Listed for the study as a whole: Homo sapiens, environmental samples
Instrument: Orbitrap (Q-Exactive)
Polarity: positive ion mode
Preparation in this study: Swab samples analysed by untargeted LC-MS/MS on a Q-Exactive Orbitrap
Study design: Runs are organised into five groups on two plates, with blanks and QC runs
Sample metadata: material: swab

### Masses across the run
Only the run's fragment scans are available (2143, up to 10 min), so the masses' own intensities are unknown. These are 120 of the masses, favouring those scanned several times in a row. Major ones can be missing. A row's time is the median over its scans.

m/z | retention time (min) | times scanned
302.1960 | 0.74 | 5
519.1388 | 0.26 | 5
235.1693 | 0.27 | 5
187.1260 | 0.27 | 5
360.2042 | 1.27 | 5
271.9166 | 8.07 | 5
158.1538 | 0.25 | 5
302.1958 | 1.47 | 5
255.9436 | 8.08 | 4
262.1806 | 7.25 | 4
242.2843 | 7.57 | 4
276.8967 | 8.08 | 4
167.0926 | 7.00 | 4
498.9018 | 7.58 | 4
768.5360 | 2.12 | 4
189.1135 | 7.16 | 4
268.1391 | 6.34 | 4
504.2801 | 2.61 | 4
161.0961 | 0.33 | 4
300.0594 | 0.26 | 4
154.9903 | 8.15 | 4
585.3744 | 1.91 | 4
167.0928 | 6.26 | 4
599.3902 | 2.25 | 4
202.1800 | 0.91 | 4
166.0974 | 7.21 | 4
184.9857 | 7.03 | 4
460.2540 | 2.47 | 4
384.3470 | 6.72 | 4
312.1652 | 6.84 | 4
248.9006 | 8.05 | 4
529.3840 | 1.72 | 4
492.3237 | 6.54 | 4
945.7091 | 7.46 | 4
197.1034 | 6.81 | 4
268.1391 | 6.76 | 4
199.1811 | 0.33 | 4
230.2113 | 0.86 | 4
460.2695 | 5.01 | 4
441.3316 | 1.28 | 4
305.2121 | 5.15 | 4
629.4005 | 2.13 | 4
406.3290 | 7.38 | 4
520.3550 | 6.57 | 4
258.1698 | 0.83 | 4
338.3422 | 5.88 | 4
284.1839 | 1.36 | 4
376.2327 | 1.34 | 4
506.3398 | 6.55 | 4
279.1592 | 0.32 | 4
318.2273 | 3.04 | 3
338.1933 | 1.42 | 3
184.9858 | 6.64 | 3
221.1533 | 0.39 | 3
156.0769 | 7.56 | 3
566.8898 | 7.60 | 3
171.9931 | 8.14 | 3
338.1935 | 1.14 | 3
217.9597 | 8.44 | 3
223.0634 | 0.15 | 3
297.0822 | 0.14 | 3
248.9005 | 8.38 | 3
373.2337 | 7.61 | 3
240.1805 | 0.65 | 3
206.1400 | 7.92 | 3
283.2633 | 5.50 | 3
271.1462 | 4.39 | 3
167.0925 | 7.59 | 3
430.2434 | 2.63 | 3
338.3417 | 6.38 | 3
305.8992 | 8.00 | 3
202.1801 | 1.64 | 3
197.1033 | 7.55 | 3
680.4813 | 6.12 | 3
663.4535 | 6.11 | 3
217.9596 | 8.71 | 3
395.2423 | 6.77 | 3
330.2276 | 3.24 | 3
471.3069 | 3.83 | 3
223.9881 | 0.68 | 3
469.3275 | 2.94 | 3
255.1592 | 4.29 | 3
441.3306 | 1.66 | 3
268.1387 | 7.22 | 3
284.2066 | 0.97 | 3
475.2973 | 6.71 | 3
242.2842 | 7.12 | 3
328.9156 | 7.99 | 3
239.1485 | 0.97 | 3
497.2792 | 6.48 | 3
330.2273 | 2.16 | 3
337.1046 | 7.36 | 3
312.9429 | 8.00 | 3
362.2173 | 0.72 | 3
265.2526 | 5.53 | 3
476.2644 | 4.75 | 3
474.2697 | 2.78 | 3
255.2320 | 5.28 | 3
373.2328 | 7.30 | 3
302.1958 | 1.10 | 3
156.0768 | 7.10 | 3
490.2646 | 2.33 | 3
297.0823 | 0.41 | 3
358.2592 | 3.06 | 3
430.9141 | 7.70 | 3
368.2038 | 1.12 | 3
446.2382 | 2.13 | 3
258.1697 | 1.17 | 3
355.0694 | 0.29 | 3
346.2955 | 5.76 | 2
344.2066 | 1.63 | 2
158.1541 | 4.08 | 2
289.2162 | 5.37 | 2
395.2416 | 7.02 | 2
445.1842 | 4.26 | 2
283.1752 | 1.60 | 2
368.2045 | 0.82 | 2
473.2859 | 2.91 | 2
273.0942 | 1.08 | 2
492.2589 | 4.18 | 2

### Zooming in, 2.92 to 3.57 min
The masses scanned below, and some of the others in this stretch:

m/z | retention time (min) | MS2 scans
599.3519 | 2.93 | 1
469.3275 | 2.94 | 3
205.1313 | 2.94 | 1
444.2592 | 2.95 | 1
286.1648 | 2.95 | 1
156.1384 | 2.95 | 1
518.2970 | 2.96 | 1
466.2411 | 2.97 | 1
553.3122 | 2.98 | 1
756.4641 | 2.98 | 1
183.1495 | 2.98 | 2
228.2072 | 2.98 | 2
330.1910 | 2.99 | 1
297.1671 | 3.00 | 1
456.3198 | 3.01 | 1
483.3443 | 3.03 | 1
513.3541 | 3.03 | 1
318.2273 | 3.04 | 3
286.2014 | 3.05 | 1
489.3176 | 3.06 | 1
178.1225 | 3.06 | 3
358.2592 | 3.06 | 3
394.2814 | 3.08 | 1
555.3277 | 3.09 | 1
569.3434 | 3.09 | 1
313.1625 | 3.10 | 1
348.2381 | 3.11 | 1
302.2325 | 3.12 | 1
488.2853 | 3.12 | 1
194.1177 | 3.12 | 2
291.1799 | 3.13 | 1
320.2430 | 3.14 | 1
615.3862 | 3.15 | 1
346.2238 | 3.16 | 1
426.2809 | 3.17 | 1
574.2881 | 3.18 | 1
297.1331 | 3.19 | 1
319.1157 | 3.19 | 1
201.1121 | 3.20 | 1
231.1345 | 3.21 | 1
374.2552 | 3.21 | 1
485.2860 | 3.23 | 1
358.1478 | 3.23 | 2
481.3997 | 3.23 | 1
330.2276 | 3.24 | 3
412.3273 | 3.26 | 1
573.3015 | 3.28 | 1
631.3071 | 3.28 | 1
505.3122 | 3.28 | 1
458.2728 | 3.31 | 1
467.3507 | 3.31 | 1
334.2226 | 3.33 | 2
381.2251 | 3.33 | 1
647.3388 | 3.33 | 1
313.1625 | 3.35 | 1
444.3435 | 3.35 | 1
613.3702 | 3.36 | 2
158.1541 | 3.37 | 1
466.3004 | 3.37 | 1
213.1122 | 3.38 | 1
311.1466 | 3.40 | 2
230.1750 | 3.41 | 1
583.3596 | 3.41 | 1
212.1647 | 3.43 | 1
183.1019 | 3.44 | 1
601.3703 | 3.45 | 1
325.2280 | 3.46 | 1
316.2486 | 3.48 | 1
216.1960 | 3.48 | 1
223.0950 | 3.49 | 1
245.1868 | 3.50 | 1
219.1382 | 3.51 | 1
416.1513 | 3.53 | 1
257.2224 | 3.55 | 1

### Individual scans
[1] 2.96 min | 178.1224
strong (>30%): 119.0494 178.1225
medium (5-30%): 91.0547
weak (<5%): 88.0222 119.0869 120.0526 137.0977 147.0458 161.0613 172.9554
Ion formula C11H16NO+; adduct and structure open.
Peak assignments:
- 91.0547 = C7H7+ (loss of C4H9NO)
- 119.0494 = C8H7O+ (loss of C3H9N)
- 119.0869 = C9H11+ (loss of C2H5NO)
- 178.1225 = C11H16NO+ (precursor)

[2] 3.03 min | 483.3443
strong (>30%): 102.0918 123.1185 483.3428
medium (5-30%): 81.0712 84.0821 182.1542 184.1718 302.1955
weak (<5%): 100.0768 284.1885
Best ion formula, uncertain: C29H48NaO4+. The call may need more than this one scan. Much of the strong signal is not assigned to this ion.

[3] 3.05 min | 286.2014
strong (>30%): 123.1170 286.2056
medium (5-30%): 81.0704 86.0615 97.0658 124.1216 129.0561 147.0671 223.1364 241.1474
Ion formula C15H28NO4+; adduct and structure open.
Peak assignments:
- 81.0704 = C6H9+
- 97.0658 = C6H9O+
- 286.2056 = C15H28NO4+ (precursor)

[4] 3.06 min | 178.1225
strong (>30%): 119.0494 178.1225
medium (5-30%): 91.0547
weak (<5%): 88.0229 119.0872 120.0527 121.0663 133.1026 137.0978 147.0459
Ion formula C11H16NO+; adduct and structure open.
Peak assignments:
- 91.0547 = C7H7+ (loss of C4H9NO)
- 119.0494 = C8H7O+ (loss of C3H9N)
- 178.1225 = C11H16NO+ (precursor)

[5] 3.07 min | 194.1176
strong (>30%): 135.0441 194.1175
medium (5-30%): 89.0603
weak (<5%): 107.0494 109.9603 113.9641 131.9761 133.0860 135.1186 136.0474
Ion formula C11H16NO2+; adduct and structure open.
Peak assignments:
- 107.0494 = C7H7O+ (loss of C4H9NO)
- 135.0441 = C8H7O2+ (loss of C3H9N)
- 194.1175 = C11H16NO2+ (precursor)

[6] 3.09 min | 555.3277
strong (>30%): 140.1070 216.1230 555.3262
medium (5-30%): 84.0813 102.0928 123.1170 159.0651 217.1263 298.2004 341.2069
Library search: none. No formula scored well. Fragments with one fitting formula: 84.0813 C5H10N+.

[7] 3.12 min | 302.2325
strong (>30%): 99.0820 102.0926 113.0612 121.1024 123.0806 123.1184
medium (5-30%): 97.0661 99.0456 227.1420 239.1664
Ion formula C16H32NO4+; adduct and structure open.

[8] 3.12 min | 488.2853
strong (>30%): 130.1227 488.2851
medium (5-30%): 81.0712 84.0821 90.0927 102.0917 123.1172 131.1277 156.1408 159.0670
Best ion formula, uncertain: C24H42NO9+. This ion alone may not settle the call.
Peak assignments:
- 102.0917 = C5H12NO+
- 130.1227 = C7H16NO+
- 488.2851 = C24H42NO9+ (precursor)

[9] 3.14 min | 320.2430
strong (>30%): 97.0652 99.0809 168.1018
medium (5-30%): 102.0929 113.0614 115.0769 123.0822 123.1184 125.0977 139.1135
Best ion formula, uncertain: C16H34NO5+. A better scan would help confirm this.
Peak assignments:
- 97.0652 = C6H9O+
- 99.0809 = C6H11O+
- 168.1018 = C9H14NO2+

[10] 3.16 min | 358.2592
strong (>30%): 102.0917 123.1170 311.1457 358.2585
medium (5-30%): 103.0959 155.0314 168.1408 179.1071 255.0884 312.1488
Best ion formula, uncertain: C19H36NO5+. A better scan would help confirm this.
Peak assignments:
- 179.1071 = C11H15O2+
- 358.2585 = C19H36NO5+ (precursor)

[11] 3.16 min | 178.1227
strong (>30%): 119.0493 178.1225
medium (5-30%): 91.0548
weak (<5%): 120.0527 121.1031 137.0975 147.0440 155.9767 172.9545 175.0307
Ion formula C11H16NO+; adduct and structure open.
Peak assignments:
- 91.0548 = C7H7+ (loss of C4H9NO)
- 119.0493 = C8H7O+ (loss of C3H9N)
- 178.1225 = C11H16NO+ (precursor)

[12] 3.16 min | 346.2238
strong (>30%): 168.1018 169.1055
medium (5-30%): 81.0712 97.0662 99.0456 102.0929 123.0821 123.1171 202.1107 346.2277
Ion formula C17H32NO6+; adduct and structure open. A better scan would help confirm this.
Peak assignments:
- 168.1018 = C9H14NO2+

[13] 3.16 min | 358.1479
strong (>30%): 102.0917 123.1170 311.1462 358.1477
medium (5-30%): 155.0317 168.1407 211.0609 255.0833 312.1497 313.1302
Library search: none. No formula scored well. Fragments with one fitting formula: 102.0917 C5H12NO+.

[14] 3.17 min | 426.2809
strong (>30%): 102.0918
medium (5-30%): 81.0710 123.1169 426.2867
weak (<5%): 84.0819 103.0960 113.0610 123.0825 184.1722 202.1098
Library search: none. No formula scored well. Fragments with one fitting formula: 102.0918 C5H12NO+.

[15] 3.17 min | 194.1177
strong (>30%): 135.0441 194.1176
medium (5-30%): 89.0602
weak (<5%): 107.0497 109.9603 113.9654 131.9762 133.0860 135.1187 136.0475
Ion formula C11H16NO2+; adduct and structure open.
Peak assignments:
- 107.0497 = C7H7O+ (loss of C4H9NO)
- 135.0441 = C8H7O2+ (loss of C3H9N)
- 194.1176 = C11H16NO2+ (precursor)

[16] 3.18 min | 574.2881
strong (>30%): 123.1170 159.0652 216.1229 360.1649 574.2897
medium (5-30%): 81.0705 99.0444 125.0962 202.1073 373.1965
Best ion formula, uncertain: C27H44NO12+.
Peak assignments:
- 81.0705 = C6H9+
- 99.0444 = C5H7O2+
- 125.0962 = C8H13O+
- 159.0652 = C7H11O4+
- 202.1073 = C9H16NO4+
- 216.1229 = C10H18NO4+
- 360.1649 = C16H26NO8+
- 574.2897 = C27H44NO12+ (precursor)

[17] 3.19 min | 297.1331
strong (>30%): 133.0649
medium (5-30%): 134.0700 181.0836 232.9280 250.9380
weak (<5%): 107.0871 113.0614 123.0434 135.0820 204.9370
Likely formula C15H20O6 ([M+H]+, ion C15H21O6+).
Peak assignments:
- 133.0649 = C9H9O+

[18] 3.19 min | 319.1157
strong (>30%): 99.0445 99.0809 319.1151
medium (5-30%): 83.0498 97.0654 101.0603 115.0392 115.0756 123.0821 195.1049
Elutes with scan 17, and the two masses fit one molecule, C15H20O6, as [M+H]+ there and [M+Na]+ here. So this ion is probably C15H20NaO6+.
Peak assignments:
- 83.0498 = C5H7O+
- 97.0654 = C6H9O+
- 99.0445 = C5H7O2+
- 99.0809 = C6H11O+
- 101.0603 = C5H9O2+
- 115.0392 = C5H7O3+
- 115.0756 = C6H11O2+
- 319.1151 = C15H20NaO6+ (precursor)

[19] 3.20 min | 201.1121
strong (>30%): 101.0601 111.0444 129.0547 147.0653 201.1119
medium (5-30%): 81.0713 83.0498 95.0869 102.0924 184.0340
Ion formula C10H17O4+; adduct and structure open.
Peak assignments:
- 83.0498 = C5H7O+
- 101.0601 = C5H9O2+
- 111.0444 = C6H7O2+ (loss of C4H10O2)
- 129.0547 = C6H9O3+ (loss of C4H8O)
- 147.0653 = C6H11O4+ (loss of C4H6)
- 201.1119 = C10H17O4+ (precursor)

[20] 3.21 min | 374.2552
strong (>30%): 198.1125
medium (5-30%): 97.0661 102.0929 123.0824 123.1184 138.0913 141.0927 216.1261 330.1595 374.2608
Best ion formula, uncertain: C19H36NO6+. A better scan would help confirm this.
Peak assignments:
- 97.0661 = C6H9O+
- 198.1125 = C10H16NO3+

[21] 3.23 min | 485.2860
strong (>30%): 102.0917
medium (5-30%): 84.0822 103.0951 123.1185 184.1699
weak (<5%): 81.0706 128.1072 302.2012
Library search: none. Formula candidates: C24H41N2O8+ 0.33. Fragments with one fitting formula: 102.0917 C5H12NO+.

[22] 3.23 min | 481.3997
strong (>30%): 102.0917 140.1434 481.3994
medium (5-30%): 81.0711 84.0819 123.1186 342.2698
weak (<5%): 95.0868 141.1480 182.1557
Likely formula C28H52N2O4 ([M+H]+, ion C28H53N2O4+).
Candidates for C28H52N2O4 [M+H]+, with the chance of each:
- Bis(2,2,6,6-tetramethyl-4-piperidyl)sebacate, CC1(C)CC(OC(=O)CCCCCCCCC(=O)OC2CC(C)(C)NC(C)(C)C2)CC(C)(C)N1 (21%)
- CC1(C)CC(OC(=O)CCCCCCC(CC(=O)O)C2CC(C)(C)NC(C)(C)C2)CC(C)(C)N1 (4%)
- CCCCCCCC(C(=O)OC1CC(C)(C)NC(C)(C)C1)C(=O)OC1CC(C)(C)NC(C)(C)C1 (4%)
- bis(2,2,5,6-tetramethylpiperidin-4-yl) decanedioate, CC1NC(C)(C)CC(OC(=O)CCCCCCCCC(=O)OC2CC(C)(C)NC(C)C2C)C1C (4%)
- CC1(C)CC(OC(=O)CCCCCCCCC2OOC23CC(C)(C)NC(C)(C)C3)CC(C)(C)N1 (3%)
- not listed (64%)
Peak assignments:
- 81.0711 = C6H9+
- 84.0819 = C5H10N+
- 95.0868 = C7H11+
- 102.0917 = C5H12NO+
- 140.1434 = C9H18N+
- 481.3994 = C28H53N2O4+ (precursor)

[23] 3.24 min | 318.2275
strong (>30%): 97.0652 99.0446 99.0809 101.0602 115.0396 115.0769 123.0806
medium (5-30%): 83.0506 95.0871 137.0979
Ion formula C16H32NO5+; adduct and structure open. A better scan would help confirm this.
Peak assignments:
- 97.0652 = C6H9O+
- 99.0446 = C5H7O2+
- 99.0809 = C6H11O+
- 101.0602 = C5H9O2+
- 115.0396 = C5H7O3+
- 123.0806 = C8H11O+

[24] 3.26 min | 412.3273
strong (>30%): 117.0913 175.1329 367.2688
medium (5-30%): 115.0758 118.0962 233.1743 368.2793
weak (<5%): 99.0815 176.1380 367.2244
Best ion formula, uncertain: C20H46NO7+.
Candidates for C20H42O7 [M+NH4]+, with the chance of each:
- CCOCC(C)OCC(C)OCC(C)OCC(C)OCC(C)OCC(C)O (32%)
- CCOC(C)COC(C)COC(C)COC(C)COC(C)COC(C)CO (15%)
- not listed (53%)
Peak assignments:
- 115.0758 = C6H11O2+
- 117.0913 = C6H13O2+
- 175.1329 = C9H19O3+
- 367.2688 = C18H39O7+ (loss of C2H7N)

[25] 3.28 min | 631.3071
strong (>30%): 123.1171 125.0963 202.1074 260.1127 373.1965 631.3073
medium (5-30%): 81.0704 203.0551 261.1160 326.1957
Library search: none. No formula scored well. Fragments with one fitting formula: 81.0704 C6H9+.

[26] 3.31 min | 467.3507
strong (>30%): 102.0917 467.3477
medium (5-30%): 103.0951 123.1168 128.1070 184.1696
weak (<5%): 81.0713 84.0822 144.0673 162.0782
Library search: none. No formula scored well. Fragments with one fitting formula: 102.0917 C5H12NO+.

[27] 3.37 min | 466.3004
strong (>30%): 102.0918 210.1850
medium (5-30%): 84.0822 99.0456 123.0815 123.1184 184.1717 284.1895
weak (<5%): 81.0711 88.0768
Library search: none. Formula candidates: C22H44NO9+ 0.19. Fragments with one fitting formula: 123.0815 C8H11O+, 102.0918 C5H12NO+.

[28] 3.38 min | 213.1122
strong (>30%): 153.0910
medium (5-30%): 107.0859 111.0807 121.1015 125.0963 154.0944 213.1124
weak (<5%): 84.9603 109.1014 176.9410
Likely formula C11H16O4 ([M+H]+, ion C11H17O4+).
Peak assignments:
- 107.0859 = C8H11+
- 111.0807 = C7H11O+
- 121.1015 = C9H13+ (loss of C2H4O4)
- 125.0963 = C8H13O+ (loss of C3H4O3)
- 153.0910 = C9H13O2+ (loss of C2H4O2)
- 213.1124 = C11H17O4+ (precursor)

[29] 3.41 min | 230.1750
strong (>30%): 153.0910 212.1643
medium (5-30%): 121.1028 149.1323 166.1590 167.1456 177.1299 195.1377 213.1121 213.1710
Likely formula C12H23NO3 ([M+H]+, ion C12H24NO3+).
Candidates for C12H23NO3 [M+H]+, with the chance of each:
- 12-amino-12-oxododecanoic acid, NC(=O)CCCCCCCCCCC(=O)O (in silico) (21%)
- not listed (79%)
Peak assignments:
- 149.1323 = C11H17+
- 153.0910 = C9H13O2+
- 166.1590 = C11H20N+ (loss of CH2O2 + H2O)
- 195.1377 = C12H19O2+ (loss of H2O + NH3)
- 212.1643 = C12H22NO2+ (loss of H2O)

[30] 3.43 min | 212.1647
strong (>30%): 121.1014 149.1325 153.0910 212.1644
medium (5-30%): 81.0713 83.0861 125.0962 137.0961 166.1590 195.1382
Appears at about the same time as scan 29, and the two masses fit one molecule, C12H23NO3, as [M+H]+ there and [M+H-H2O]+ here. The ion is then C12H22NO2+.
Peak assignments:
- 83.0861 = C6H11+
- 121.1014 = C9H13+ (loss of C3H9NO2)
- 125.0962 = C8H13O+ (loss of C4H9NO)
- 137.0961 = C9H13O+ (loss of C3H9NO)
- 149.1325 = C11H17+ (loss of CH5NO2)
- 153.0910 = C9H13O2+ (loss of C3H9N)
- 166.1590 = C11H20N+ (loss of CH2O2)
- 195.1382 = C12H19O2+ (loss of NH3)
- 212.1644 = C12H22NO2+ (precursor)

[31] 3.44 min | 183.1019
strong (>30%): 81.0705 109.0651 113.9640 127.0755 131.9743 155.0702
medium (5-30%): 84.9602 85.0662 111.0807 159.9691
Ion formula C10H15O3+; adduct and structure open.
Peak assignments:
- 81.0705 = C6H9+
- 109.0651 = C7H9O+ (loss of C3H6O2)
- 111.0807 = C7H11O+ (loss of C3H4O2)
- 127.0755 = C7H11O2+ (loss of C3H4O)
- 155.0702 = C8H11O3+ (loss of C2H4)

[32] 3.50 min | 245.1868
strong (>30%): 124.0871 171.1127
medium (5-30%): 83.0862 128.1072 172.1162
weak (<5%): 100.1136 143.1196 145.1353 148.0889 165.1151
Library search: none. No formula scored well. Fragments with one fitting formula: 83.0862 C6H11+.

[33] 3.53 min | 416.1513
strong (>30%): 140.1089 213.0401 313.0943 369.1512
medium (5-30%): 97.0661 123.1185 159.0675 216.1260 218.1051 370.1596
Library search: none. No formula scored well.

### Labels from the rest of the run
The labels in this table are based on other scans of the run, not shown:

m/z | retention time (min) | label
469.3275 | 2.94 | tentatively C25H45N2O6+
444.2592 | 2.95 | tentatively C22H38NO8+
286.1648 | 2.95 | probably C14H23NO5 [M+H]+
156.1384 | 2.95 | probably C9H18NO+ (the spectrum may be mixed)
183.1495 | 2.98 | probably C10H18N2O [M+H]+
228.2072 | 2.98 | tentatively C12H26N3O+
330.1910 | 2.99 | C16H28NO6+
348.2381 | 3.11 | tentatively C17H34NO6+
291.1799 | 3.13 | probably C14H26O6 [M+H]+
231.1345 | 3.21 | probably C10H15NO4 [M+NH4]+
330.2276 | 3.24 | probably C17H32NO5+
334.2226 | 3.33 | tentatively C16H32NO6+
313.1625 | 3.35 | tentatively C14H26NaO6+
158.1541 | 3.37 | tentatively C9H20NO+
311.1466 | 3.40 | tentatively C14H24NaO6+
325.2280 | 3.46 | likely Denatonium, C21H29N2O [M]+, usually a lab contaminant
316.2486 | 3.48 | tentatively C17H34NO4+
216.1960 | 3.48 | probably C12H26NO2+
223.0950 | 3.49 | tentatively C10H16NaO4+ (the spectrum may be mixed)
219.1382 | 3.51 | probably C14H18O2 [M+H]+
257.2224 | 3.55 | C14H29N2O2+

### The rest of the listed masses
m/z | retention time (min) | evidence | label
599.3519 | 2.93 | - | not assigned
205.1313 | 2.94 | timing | probably [M+Na]+ of the molecule that gives 183.1495 (C10H18N2O)
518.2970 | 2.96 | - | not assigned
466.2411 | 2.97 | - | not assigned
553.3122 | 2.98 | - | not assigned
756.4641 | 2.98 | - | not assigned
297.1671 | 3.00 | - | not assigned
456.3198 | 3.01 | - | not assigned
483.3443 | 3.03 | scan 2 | tentatively C29H48NaO4+ (the spectrum may be mixed)
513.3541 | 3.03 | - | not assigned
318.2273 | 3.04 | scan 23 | probably C16H32NO5+
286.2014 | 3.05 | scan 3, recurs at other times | C15H28NO4+ (perhaps background, or a peak's tail)
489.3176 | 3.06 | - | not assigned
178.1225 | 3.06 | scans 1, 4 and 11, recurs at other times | C11H16NO+ (perhaps background, or a peak's tail)
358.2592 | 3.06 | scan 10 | tentatively C19H36NO5+
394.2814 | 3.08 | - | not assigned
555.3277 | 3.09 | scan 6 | not assigned
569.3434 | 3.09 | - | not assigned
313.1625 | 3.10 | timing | probably [M+Na]+ of the molecule that gives 291.1799 (C14H26O6)
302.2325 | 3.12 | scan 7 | probably C16H32NO4+
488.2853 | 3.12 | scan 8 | tentatively C24H42NO9+
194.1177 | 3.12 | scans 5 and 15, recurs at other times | C11H16NO2+ (perhaps background, or a peak's tail)
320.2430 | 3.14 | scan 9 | tentatively C16H34NO5+
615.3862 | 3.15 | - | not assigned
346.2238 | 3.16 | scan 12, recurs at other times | probably C17H32NO6+ (perhaps background, or a peak's tail)
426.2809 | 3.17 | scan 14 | not assigned
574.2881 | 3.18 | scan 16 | tentatively C27H44NO12+
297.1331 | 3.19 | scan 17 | probably C15H20O6 [M+H]+
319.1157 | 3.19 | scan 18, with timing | probably [M+Na]+ of the molecule that gives 297.1331 (C15H20O6)
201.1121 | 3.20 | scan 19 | C10H17O4+
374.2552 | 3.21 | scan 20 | tentatively C19H36NO6+
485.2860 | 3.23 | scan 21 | not assigned
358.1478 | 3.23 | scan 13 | not assigned
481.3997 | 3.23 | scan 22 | probably C28H52N2O4 [M+H]+
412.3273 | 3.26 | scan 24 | tentatively C20H46NO7+
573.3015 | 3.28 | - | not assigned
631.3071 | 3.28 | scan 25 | not assigned
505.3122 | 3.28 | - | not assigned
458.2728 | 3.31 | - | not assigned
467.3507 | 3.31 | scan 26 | not assigned
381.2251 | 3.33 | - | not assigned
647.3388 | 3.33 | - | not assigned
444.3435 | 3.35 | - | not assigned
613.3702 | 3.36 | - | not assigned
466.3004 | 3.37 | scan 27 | not assigned
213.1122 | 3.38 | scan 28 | probably C11H16O4 [M+H]+
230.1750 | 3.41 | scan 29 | probably C12H23NO3 [M+H]+
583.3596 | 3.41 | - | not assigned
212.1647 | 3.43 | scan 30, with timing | probably [M+H-H2O]+ of the molecule that gives 230.1750 (C12H23NO3)
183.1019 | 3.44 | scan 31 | C10H15O3+
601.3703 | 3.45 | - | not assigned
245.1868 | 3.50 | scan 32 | not assigned
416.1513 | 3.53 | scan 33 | not assigned

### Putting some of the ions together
- At 2.98 min, 2 masses probably come from one molecule, C10H18N2O: 183.1495 [M+H]+ and 205.1313 [M+Na]+.
- At 3.13 min, 2 masses probably come from one molecule, C14H26O6: 291.1799 [M+H]+ and 313.1625 [M+Na]+.
- At 3.19 min, 2 masses probably come from one molecule, C15H20O6: 297.1331 [M+H]+ and 319.1157 [M+Na]+.
- At 3.41 min, 2 masses probably come from one molecule, C12H23NO3: 230.1750 [M+H]+ and 212.1647 [M+H-H2O]+.